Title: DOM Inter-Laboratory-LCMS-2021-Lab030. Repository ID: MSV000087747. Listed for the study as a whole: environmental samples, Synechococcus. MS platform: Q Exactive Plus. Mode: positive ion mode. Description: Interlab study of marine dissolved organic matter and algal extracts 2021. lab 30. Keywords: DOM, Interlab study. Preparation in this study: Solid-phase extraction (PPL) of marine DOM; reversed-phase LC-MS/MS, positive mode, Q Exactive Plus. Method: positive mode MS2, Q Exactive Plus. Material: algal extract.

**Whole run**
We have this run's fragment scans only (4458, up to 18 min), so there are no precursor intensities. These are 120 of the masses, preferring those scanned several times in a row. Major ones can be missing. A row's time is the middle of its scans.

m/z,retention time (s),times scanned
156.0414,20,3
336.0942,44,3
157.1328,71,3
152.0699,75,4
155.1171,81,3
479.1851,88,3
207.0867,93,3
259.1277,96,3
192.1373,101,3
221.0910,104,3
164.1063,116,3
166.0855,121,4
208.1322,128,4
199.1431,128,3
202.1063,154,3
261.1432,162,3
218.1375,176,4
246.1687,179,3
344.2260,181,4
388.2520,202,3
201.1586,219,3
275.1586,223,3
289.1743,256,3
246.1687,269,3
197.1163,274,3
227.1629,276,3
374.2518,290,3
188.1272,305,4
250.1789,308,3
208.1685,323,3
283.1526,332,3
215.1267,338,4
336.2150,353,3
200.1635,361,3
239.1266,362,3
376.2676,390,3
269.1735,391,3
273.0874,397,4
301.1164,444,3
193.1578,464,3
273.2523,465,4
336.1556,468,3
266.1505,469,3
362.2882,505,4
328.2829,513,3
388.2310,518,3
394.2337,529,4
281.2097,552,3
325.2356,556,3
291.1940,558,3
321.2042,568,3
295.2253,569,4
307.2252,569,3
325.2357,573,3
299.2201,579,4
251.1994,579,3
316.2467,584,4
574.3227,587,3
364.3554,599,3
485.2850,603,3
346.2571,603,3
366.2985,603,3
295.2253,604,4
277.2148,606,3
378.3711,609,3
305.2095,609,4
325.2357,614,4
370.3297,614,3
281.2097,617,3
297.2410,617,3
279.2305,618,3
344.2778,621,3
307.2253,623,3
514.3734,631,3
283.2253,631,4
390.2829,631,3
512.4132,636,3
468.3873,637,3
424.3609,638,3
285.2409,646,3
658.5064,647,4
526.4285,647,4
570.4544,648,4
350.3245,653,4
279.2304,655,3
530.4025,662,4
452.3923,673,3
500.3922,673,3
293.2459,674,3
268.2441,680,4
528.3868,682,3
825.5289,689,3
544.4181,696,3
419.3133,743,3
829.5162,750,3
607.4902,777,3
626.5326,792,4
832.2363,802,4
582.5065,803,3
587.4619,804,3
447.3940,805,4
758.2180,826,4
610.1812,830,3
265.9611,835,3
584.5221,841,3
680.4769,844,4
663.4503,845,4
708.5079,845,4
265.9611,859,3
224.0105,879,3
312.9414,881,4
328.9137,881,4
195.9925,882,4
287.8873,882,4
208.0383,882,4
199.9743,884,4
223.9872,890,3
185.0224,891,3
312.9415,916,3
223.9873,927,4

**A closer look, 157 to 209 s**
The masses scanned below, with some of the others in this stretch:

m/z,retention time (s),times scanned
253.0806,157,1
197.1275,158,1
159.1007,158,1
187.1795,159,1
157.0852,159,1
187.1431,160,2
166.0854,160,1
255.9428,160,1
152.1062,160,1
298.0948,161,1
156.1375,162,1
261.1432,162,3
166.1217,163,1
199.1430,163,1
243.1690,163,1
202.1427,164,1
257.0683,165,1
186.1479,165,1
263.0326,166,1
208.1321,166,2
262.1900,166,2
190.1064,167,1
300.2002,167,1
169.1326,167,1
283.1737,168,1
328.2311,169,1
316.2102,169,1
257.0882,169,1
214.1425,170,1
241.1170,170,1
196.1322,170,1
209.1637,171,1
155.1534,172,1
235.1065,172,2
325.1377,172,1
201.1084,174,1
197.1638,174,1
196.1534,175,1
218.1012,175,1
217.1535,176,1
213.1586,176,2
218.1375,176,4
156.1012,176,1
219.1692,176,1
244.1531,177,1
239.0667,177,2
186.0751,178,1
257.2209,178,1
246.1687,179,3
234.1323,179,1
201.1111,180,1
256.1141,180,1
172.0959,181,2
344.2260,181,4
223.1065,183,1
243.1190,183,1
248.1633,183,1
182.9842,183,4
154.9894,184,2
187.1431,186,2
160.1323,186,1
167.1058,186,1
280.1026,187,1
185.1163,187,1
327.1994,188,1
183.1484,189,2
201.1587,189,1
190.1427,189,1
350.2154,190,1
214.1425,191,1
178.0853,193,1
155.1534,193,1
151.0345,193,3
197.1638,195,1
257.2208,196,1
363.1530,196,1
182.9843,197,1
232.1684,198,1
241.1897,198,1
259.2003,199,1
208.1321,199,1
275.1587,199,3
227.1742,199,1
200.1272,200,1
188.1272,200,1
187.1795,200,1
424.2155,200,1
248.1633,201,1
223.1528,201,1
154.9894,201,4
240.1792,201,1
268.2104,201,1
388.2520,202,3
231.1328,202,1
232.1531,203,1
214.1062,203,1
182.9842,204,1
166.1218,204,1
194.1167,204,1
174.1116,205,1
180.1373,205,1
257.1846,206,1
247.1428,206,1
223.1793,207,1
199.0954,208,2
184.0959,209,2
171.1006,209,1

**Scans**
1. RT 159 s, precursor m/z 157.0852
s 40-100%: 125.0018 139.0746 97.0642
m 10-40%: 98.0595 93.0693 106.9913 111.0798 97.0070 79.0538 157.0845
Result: Fragment formulas: 139.0746 C8H11O2+, 97.0642 C6H9O+, 93.0693 C7H9+. Ion formula probably C8H13O3+.

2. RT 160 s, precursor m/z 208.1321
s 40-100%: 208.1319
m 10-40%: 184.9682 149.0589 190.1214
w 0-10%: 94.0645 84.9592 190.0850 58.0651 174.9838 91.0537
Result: Fragment formulas: 190.1214 C12H16NO+, 149.0589 C9H9O2+. Ion formula probably C12H18NO2+. Estimated probability 0.65.

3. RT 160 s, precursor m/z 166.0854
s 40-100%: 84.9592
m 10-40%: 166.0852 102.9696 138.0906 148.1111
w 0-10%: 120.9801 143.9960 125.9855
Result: The ion is C9H12NO2+. Much of the strong signal is not assigned to this ion.

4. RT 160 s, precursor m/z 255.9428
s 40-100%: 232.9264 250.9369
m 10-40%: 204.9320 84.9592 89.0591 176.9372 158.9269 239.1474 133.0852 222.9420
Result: Reads as inorganic or metal-containing ion. Estimated probability 0.80.

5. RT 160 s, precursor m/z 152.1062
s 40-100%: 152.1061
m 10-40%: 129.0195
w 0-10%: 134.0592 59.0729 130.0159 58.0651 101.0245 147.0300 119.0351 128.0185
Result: Ion formula probably C9H14NO+.

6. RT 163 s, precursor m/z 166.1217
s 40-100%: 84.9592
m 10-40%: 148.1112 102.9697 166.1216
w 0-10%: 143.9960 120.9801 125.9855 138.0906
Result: Fragment formulas: 148.1112 C10H14N+, 138.0906 C8H12NO+. The ion is C10H16NO+. Much of the strong signal is not assigned to this ion.

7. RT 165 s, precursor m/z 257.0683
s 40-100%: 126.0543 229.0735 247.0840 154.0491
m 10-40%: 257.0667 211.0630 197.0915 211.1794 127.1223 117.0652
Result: Mass differences fit CO to 229.0735, CH2O2 to 211.0630. By mass alone: 154.0491 C7H8NO3+, 126.0543 C6H8NO2+, 117.0652 C4H9N2O2+.

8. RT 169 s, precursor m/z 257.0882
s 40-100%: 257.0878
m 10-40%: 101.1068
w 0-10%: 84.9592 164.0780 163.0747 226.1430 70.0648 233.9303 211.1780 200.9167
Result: The ion is C12H14N2NaO3+. Another ion of the same compound would help confirm this.

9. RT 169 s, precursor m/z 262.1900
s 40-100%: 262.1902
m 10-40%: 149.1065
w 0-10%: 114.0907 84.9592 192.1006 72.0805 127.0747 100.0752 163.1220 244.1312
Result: By mass alone: 163.1220 C10H15N2+, 149.1065 C9H13N2+, 114.0907 C6H12NO+, 100.0752 C5H10NO+, 72.0805 C4H10N+.

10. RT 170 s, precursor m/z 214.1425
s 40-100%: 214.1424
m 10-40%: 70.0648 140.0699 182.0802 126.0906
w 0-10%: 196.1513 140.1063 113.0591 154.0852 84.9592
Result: Assigned ions: 140.0699 C7H10NO2+, 126.0906 C7H12NO+, 70.0648 C4H8N+. Ion C11H20NO3+, likely [M+H]+ of C11H19NO3; structure open. Estimated probability 0.83.

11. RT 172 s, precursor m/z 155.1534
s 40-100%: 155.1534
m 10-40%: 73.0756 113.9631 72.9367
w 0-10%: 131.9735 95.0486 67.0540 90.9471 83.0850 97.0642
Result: The ion is C9H19N2+. This scan alone may not settle the call.

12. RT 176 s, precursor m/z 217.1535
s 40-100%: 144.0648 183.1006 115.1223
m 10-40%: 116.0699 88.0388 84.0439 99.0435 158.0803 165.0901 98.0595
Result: Fragment formulas: 144.0648 C6H10NO3+, 115.1223 C6H15N2+. Ion formula probably C10H21N2O3+. Estimated probability 0.77.

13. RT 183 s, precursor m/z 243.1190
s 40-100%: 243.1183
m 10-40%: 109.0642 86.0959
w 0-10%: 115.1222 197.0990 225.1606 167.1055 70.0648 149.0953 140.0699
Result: Unassigned.

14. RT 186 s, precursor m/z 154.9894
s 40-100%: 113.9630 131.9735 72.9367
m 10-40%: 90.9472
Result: Reads as inorganic or metal-containing ion. Estimated probability 0.80.

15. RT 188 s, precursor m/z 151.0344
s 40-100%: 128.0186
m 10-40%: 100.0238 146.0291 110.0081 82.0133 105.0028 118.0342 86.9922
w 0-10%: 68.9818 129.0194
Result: Probably not a sample metabolite as such: magnesium adduct ion, MgC5H7N2O2+. Estimated probability 0.79.

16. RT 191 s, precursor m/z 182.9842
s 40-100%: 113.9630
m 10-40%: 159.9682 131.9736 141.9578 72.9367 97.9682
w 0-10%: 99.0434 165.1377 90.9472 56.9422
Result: Probably not a sample metabolite as such: iron adduct ion, FeC5H7N2O2+. Estimated probability 0.93.

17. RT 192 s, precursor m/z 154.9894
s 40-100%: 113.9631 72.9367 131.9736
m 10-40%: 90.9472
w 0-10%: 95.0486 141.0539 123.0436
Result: Reads as inorganic or metal-containing ion. Estimated probability 0.80.

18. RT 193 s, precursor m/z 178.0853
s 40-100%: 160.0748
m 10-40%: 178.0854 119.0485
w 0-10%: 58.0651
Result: Fragments: 160.0748 C10H10NO+, 119.0485 C8H7O+, 58.0651 C3H8N+. The ion is C10H12NO2+. Estimated probability 1.00.
Possible structures for C10H11NO2 [M+H]+ (probability):
2-oxo-N-(p-tolyl)propanamide, CC(=O)C(=O)Nc1ccc(C)cc1 0.06
5-Hydroxytryptophol, OCCc1c[nH]c2ccc(O)cc12 0.05
other 0.89

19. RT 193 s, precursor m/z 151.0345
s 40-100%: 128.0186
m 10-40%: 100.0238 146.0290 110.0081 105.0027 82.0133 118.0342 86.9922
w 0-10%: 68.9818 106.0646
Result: Probably not a sample metabolite as such: magnesium adduct ion, MgC5H7N2O2+. Estimated probability 0.79.

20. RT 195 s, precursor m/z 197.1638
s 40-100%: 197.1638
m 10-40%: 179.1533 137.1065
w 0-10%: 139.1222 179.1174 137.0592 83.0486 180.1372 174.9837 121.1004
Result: Assigned ions: 179.1533 C11H19N2+, 137.1065 C8H13N2+. The ion is C11H21N2O+. Estimated probability 0.99.

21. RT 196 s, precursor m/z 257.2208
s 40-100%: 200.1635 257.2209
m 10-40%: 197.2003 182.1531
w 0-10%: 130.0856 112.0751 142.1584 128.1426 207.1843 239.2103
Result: Ion formula probably C14H29N2O2+. Estimated probability 0.89.

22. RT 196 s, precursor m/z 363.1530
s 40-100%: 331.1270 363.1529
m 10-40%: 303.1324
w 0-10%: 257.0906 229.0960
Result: Fragments: 331.1270 C17H19N2O5+, 303.1324 C16H19N2O4+, 257.0906 C14H13N2O3+. Ion C18H23N2O6+, likely [M+H]+ of C18H22N2O6; structure open. Estimated probability 0.98.

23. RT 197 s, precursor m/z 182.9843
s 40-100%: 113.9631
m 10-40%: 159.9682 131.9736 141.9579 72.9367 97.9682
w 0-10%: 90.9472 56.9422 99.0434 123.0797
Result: Reads as inorganic or metal-containing ion. Estimated probability 0.80.

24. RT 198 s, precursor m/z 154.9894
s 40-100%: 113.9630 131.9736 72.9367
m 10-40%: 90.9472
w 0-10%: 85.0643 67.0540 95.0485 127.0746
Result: Reads as inorganic or metal-containing ion. Estimated probability 0.80.

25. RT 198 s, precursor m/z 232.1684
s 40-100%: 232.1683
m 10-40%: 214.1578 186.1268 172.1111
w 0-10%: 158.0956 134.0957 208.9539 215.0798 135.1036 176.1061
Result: Assigned product ions: 214.1578 C15H20N+, 186.1268 C13H16N+, 172.1111 C12H14N+, 158.0956 C11H12N+. Ion C15H22NO+, likely [M+H]+ of C15H21NO; structure open. Estimated probability 0.92.

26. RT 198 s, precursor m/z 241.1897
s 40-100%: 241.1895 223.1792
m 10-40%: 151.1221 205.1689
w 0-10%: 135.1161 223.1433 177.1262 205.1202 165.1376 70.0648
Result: Fragment formulas: 223.1792 C13H23N2O+, 205.1689 C13H21N2+, 151.1221 C9H15N2+, 135.1161 C10H15+. Ion formula probably C13H25N2O2+. Estimated probability 0.77.

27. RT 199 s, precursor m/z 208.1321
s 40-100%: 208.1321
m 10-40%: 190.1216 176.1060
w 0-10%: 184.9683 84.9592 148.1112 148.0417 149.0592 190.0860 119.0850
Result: Fragments: 190.1216 C12H16NO+, 176.1060 C11H14NO+. The ion is C12H18NO2+. Estimated probability 0.99.

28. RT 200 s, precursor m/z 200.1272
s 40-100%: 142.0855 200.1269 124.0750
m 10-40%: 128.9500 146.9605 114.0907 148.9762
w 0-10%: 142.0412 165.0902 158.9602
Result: Fragment formulas: 142.0855 C7H12NO2+, 124.0750 C7H10NO+. The ion is C10H18NO3+. Estimated probability 0.99.

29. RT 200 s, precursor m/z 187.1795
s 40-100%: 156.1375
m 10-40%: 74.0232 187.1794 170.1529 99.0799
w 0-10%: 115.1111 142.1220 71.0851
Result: Peaks explained: 170.1529 C10H20NO+, 156.1375 C9H18NO+. Ion C10H23N2O+, likely [M+H]+ of C10H22N2O; structure open. Estimated probability 0.97.

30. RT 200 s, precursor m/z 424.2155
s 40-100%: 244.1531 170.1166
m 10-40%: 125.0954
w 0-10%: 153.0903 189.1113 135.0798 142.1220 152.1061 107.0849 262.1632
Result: Fragments: 244.1531 C12H22NO4+, 170.1166 C9H16NO2+, 153.0903 C9H13O2+, 125.0954 C8H13O+. The ion is C18H34NO10+. Estimated probability 0.98.

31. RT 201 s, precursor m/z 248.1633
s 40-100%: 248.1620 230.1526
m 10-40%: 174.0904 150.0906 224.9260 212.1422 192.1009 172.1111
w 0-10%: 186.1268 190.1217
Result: Assigned ions: 230.1526 C15H20NO+, 174.0904 C11H12NO+. Ion C15H22NO2+, likely [M+H]+ of C15H21NO2; structure open. Estimated probability 0.95.
Possible structures for C15H21NO2 [M+H]+ (probability):
Cc1cccc(C(=O)C2CC(C)(C)OC2(C)C)n1 0.05
Cc1ccnc(C(=O)C2CC(C)(C)OC2(C)C)c1 0.05
other 0.90

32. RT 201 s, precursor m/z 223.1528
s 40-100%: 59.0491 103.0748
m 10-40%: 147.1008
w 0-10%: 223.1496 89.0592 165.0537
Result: Fragments: 147.1008 C7H15O3+, 103.0748 C5H11O2+, 59.0491 C3H7O+. The ion is C10H23O5+. Estimated probability 1.00. Class: Organooxygen compounds.

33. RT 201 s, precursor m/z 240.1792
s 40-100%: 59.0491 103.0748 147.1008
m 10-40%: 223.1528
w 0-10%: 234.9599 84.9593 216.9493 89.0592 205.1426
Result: Assigned product ions: 223.1528 C10H23O5+, 147.1008 C7H15O3+, 103.0748 C5H11O2+, 59.0491 C3H7O+. C10H22O5, seen as [M+NH4]+; assigned to Tetraglyme, COCCOCCOCCOCCOC. Estimated probability 0.98. Class: Organooxygen compounds.
Possible structures for C10H22O5 [M+NH4]+ (probability):
Tetraglyme, COCCOCCOCCOCCOC 0.98
other 0.02

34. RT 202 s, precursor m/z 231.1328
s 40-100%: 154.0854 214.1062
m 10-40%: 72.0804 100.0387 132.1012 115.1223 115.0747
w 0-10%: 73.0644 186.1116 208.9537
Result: Fragments: 214.1062 C10H16NO4+, 154.0854 C8H12NO2+, 132.1012 C6H14NO2+, 115.1223 C6H15N2+, 100.0387 C4H6NO2+, 72.0804 C4H10N+. Ion C10H19N2O4+, likely [M+H]+ of C10H18N2O4; structure open. Estimated probability 0.84.

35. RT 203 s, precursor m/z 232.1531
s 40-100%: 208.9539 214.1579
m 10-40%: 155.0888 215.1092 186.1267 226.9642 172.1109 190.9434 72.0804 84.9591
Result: The ion is C11H22NO4+. This scan alone may not settle the call.

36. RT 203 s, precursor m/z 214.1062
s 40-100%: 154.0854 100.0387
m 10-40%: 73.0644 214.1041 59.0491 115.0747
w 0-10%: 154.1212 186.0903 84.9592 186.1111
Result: Comes out with scan 34, and the two masses fit one molecule, C10H18N2O4, as [M+H]+ there and [M+H-NH3]+ here. That would make the ion C10H16NO4+.

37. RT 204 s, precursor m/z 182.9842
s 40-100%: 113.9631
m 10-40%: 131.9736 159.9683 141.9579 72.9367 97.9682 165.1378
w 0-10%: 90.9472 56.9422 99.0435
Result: Reads as inorganic or metal-containing ion. Estimated probability 0.80.

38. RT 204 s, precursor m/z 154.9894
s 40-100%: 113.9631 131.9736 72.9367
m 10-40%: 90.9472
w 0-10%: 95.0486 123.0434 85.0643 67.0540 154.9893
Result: Reads as inorganic or metal-containing ion. Estimated probability 0.80.

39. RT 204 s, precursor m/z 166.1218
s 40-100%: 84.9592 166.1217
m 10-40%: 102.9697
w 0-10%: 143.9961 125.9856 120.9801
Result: Ion formula probably C10H16NO+. The call may need more than this one scan. Much of the strong signal is not assigned to this ion.

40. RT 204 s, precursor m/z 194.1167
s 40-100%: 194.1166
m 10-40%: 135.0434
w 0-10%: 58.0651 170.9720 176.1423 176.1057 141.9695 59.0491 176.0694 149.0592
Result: Assigned product ions: 176.1057 C11H14NO+, 135.0434 C8H7O2+, 59.0491 C3H7O+, 58.0651 C3H8N+. [M]+ of C11H16NO2; a weak lead is (4-carboxyphenyl)methyl-trimethylazanium, C[N+](C)(C)Cc1ccc(C(=O)O)cc1 or something close to it. Estimated probability 0.51.
Possible structures for C11H16NO2 [M]+ (probability):
(4-carboxyphenyl)methyl-trimethylazanium, C[N+](C)(C)Cc1ccc(C(=O)O)cc1 0.32
(3-carboxyphenyl)methyl-trimethylazanium, C[N+](C)(C)Cc1cccc(C(=O)O)c1 0.06
other 0.62

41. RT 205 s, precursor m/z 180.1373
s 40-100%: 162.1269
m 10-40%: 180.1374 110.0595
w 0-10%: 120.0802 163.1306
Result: Assigned product ions: 162.1269 C11H16N+, 120.0802 C8H10N+, 110.0595 C6H8NO+. The ion is C11H18NO+. Estimated probability 1.00.

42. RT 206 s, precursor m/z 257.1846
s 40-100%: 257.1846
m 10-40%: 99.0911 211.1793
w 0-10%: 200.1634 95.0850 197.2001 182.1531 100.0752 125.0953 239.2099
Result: Fragments: 211.1793 C12H23N2O+, 99.0911 C5H11N2+. The ion is C13H25N2O3+. Estimated probability 0.97. Class: Carboxylic acids and derivatives.

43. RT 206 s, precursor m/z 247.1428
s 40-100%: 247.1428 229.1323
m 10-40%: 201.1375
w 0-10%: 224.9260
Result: Peaks explained: 229.1323 C14H17N2O+, 201.1375 C13H17N2+. The ion is C14H19N2O2+. Estimated probability 1.00.

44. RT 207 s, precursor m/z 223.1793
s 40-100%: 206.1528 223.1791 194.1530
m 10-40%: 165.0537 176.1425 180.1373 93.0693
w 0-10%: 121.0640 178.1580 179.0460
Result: Assigned ions: 206.1528 C13H20NO+, 194.1530 C12H20NO+. Ion C13H23N2O+, likely [M+H]+ of C13H22N2O; structure open. Estimated probability 0.82.

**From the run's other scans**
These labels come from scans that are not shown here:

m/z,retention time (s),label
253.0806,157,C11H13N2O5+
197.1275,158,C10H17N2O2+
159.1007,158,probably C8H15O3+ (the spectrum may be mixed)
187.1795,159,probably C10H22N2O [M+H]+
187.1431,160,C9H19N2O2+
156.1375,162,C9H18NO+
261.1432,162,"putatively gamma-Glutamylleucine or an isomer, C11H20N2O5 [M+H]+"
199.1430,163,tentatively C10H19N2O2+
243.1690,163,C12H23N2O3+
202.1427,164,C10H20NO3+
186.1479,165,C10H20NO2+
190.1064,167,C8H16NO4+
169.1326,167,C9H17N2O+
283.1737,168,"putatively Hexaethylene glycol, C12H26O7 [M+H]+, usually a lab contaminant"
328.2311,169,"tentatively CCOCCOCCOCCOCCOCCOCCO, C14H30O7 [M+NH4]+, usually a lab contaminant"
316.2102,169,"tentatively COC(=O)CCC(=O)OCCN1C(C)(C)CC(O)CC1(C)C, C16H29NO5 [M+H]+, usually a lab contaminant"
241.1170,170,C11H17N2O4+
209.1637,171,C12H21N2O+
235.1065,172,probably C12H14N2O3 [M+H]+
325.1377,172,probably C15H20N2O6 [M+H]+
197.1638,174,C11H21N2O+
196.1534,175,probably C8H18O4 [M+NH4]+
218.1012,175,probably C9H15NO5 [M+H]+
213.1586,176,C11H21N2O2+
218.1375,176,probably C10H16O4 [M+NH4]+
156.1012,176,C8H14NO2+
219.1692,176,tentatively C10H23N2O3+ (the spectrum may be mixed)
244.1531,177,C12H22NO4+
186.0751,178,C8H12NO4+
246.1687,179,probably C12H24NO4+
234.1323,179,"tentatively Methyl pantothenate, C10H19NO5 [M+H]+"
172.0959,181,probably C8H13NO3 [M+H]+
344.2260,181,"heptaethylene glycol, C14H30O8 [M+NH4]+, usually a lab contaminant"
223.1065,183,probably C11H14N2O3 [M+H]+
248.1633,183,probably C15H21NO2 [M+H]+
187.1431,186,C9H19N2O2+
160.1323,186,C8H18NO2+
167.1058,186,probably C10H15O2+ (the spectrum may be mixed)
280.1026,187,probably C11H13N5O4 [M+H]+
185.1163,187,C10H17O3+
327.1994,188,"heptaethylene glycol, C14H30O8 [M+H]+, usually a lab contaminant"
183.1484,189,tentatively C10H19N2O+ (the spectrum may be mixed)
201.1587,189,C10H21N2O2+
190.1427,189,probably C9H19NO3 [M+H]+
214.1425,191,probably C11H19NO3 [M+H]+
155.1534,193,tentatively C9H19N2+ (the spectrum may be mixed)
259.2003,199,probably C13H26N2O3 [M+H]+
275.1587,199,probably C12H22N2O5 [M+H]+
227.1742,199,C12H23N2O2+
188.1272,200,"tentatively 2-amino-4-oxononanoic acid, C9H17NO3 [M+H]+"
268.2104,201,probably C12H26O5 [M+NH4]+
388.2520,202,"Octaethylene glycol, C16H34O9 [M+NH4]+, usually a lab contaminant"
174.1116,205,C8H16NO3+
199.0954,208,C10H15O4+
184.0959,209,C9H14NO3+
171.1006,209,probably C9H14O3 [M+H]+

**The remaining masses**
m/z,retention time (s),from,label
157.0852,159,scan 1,tentatively C8H13O3+
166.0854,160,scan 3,probably C9H12NO2+ (the spectrum may be mixed)
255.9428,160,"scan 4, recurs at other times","probably an inorganic or metal-containing ion (perhaps background, or a peak's tail)"
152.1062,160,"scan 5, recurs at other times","tentatively C9H14NO+ (perhaps background, or a peak's tail)"
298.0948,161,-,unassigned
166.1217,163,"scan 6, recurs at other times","probably C10H16NO+ (the spectrum may be mixed) (perhaps background, or a peak's tail)"
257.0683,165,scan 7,unassigned
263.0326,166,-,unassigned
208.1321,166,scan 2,tentatively C12H18NO2+
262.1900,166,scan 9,unassigned
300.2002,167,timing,"probably [M+NH4]+ of the molecule that gives 283.1737 (putatively Hexaethylene glycol), usually a lab contaminant"
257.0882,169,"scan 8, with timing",probably [M+Na]+ of the molecule that gives 235.1065 (C12H14N2O3)
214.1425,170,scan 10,probably C11H19NO3 [M+H]+
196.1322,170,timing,probably [M+H-H2O]+ of the molecule that gives 214.1425 (C11H19NO3)
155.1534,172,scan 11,probably C9H19N2+
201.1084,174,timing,probably [M+Na]+ of the molecule that gives 196.1534 (C8H18O4)
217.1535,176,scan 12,tentatively C10H21N2O3+
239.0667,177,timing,probably [M+K]+ of the molecule that gives 218.1375 (C10H16O4)
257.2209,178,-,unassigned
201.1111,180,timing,probably [M+H]+ of the molecule that gives 218.1375 (C10H16O4)
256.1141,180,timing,probably [M+Na]+ of the molecule that gives 234.1323 (tentatively Methyl pantothenate)
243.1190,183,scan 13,unassigned
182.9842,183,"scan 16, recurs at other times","probably an iron adduct ion (perhaps background, or a peak's tail)"
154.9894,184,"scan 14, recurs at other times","probably an inorganic or metal-containing ion (perhaps background, or a peak's tail)"
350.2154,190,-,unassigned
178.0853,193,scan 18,C10H12NO2+
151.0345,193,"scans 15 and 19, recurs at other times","probably a magnesium adduct ion (perhaps background, or a peak's tail)"
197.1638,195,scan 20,C11H21N2O+
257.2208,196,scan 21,tentatively C14H29N2O2+
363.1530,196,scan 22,probably C18H22N2O6 [M+H]+
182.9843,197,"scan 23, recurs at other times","probably an inorganic or metal-containing ion (perhaps background, or a peak's tail)"
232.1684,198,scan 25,probably C15H21NO [M+H]+
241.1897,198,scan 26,tentatively C13H25N2O2+
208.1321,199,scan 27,C12H18NO2+
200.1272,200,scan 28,C10H18NO3+
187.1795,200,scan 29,probably C10H22N2O [M+H]+
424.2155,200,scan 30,C18H34NO10+
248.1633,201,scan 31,probably C15H21NO2 [M+H]+
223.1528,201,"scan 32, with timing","probably [M+H]+ of the molecule that gives 240.1792 (Tetraglyme), usually a lab contaminant"
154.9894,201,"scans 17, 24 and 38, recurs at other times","probably an inorganic or metal-containing ion (perhaps background, or a peak's tail)"
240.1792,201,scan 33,"Tetraglyme, C10H22O5 [M+NH4]+, usually a lab contaminant"
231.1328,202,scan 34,probably C10H18N2O4 [M+H]+
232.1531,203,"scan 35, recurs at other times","probably C11H22NO4+ (perhaps background, or a peak's tail)"
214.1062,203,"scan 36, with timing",probably [M+H-NH3]+ of the molecule that gives 231.1328 (C10H18N2O4)
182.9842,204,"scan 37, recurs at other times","probably an inorganic or metal-containing ion (perhaps background, or a peak's tail)"
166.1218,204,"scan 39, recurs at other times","tentatively C10H16NO+ (the spectrum may be mixed) (perhaps background, or a peak's tail)"
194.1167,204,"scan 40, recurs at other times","tentatively (4-carboxyphenyl)methyl-trimethylazanium or an isomer, C11H16NO2 [M]+, usually a lab contaminant (perhaps background, or a peak's tail)"
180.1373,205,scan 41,C11H18NO+
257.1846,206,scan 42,C13H25N2O3+
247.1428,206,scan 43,C14H19N2O2+
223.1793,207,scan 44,probably C13H22N2O [M+H]+

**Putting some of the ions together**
- At 168 s, 2 masses probably come from one molecule, putatively Hexaethylene glycol (C12H26O7), usually a lab contaminant: 283.1737 [M+H]+ and 300.2002 [M+NH4]+.
- At 170 s, 2 masses probably come from one molecule, C11H19NO3: 214.1425 [M+H]+ and 196.1322 [M+H-H2O]+.
- At 172 s, 2 masses probably come from one molecule, C12H14N2O3: 235.1065 [M+H]+ and 257.0882 [M+Na]+.
- At 175 s, 2 masses probably come from one molecule, C8H18O4: 196.1534 [M+NH4]+ and 201.1084 [M+Na]+.
- At 176 s, 3 masses probably come from one molecule, C10H16O4: 218.1375 [M+NH4]+, 201.1111 [M+H]+ and 239.0667 [M+K]+.
- At 179 s, 2 masses probably come from one molecule, tentatively Methyl pantothenate (C10H19NO5): 234.1323 [M+H]+ and 256.1141 [M+Na]+.
- At 201 s, 2 masses probably come from one molecule, Tetraglyme (C10H22O5), usually a lab contaminant: 240.1792 [M+NH4]+ and 223.1528 [M+H]+.
- At 202 s, 2 masses probably come from one molecule, C10H18N2O4: 231.1328 [M+H]+ and 214.1062 [M+H-NH3]+.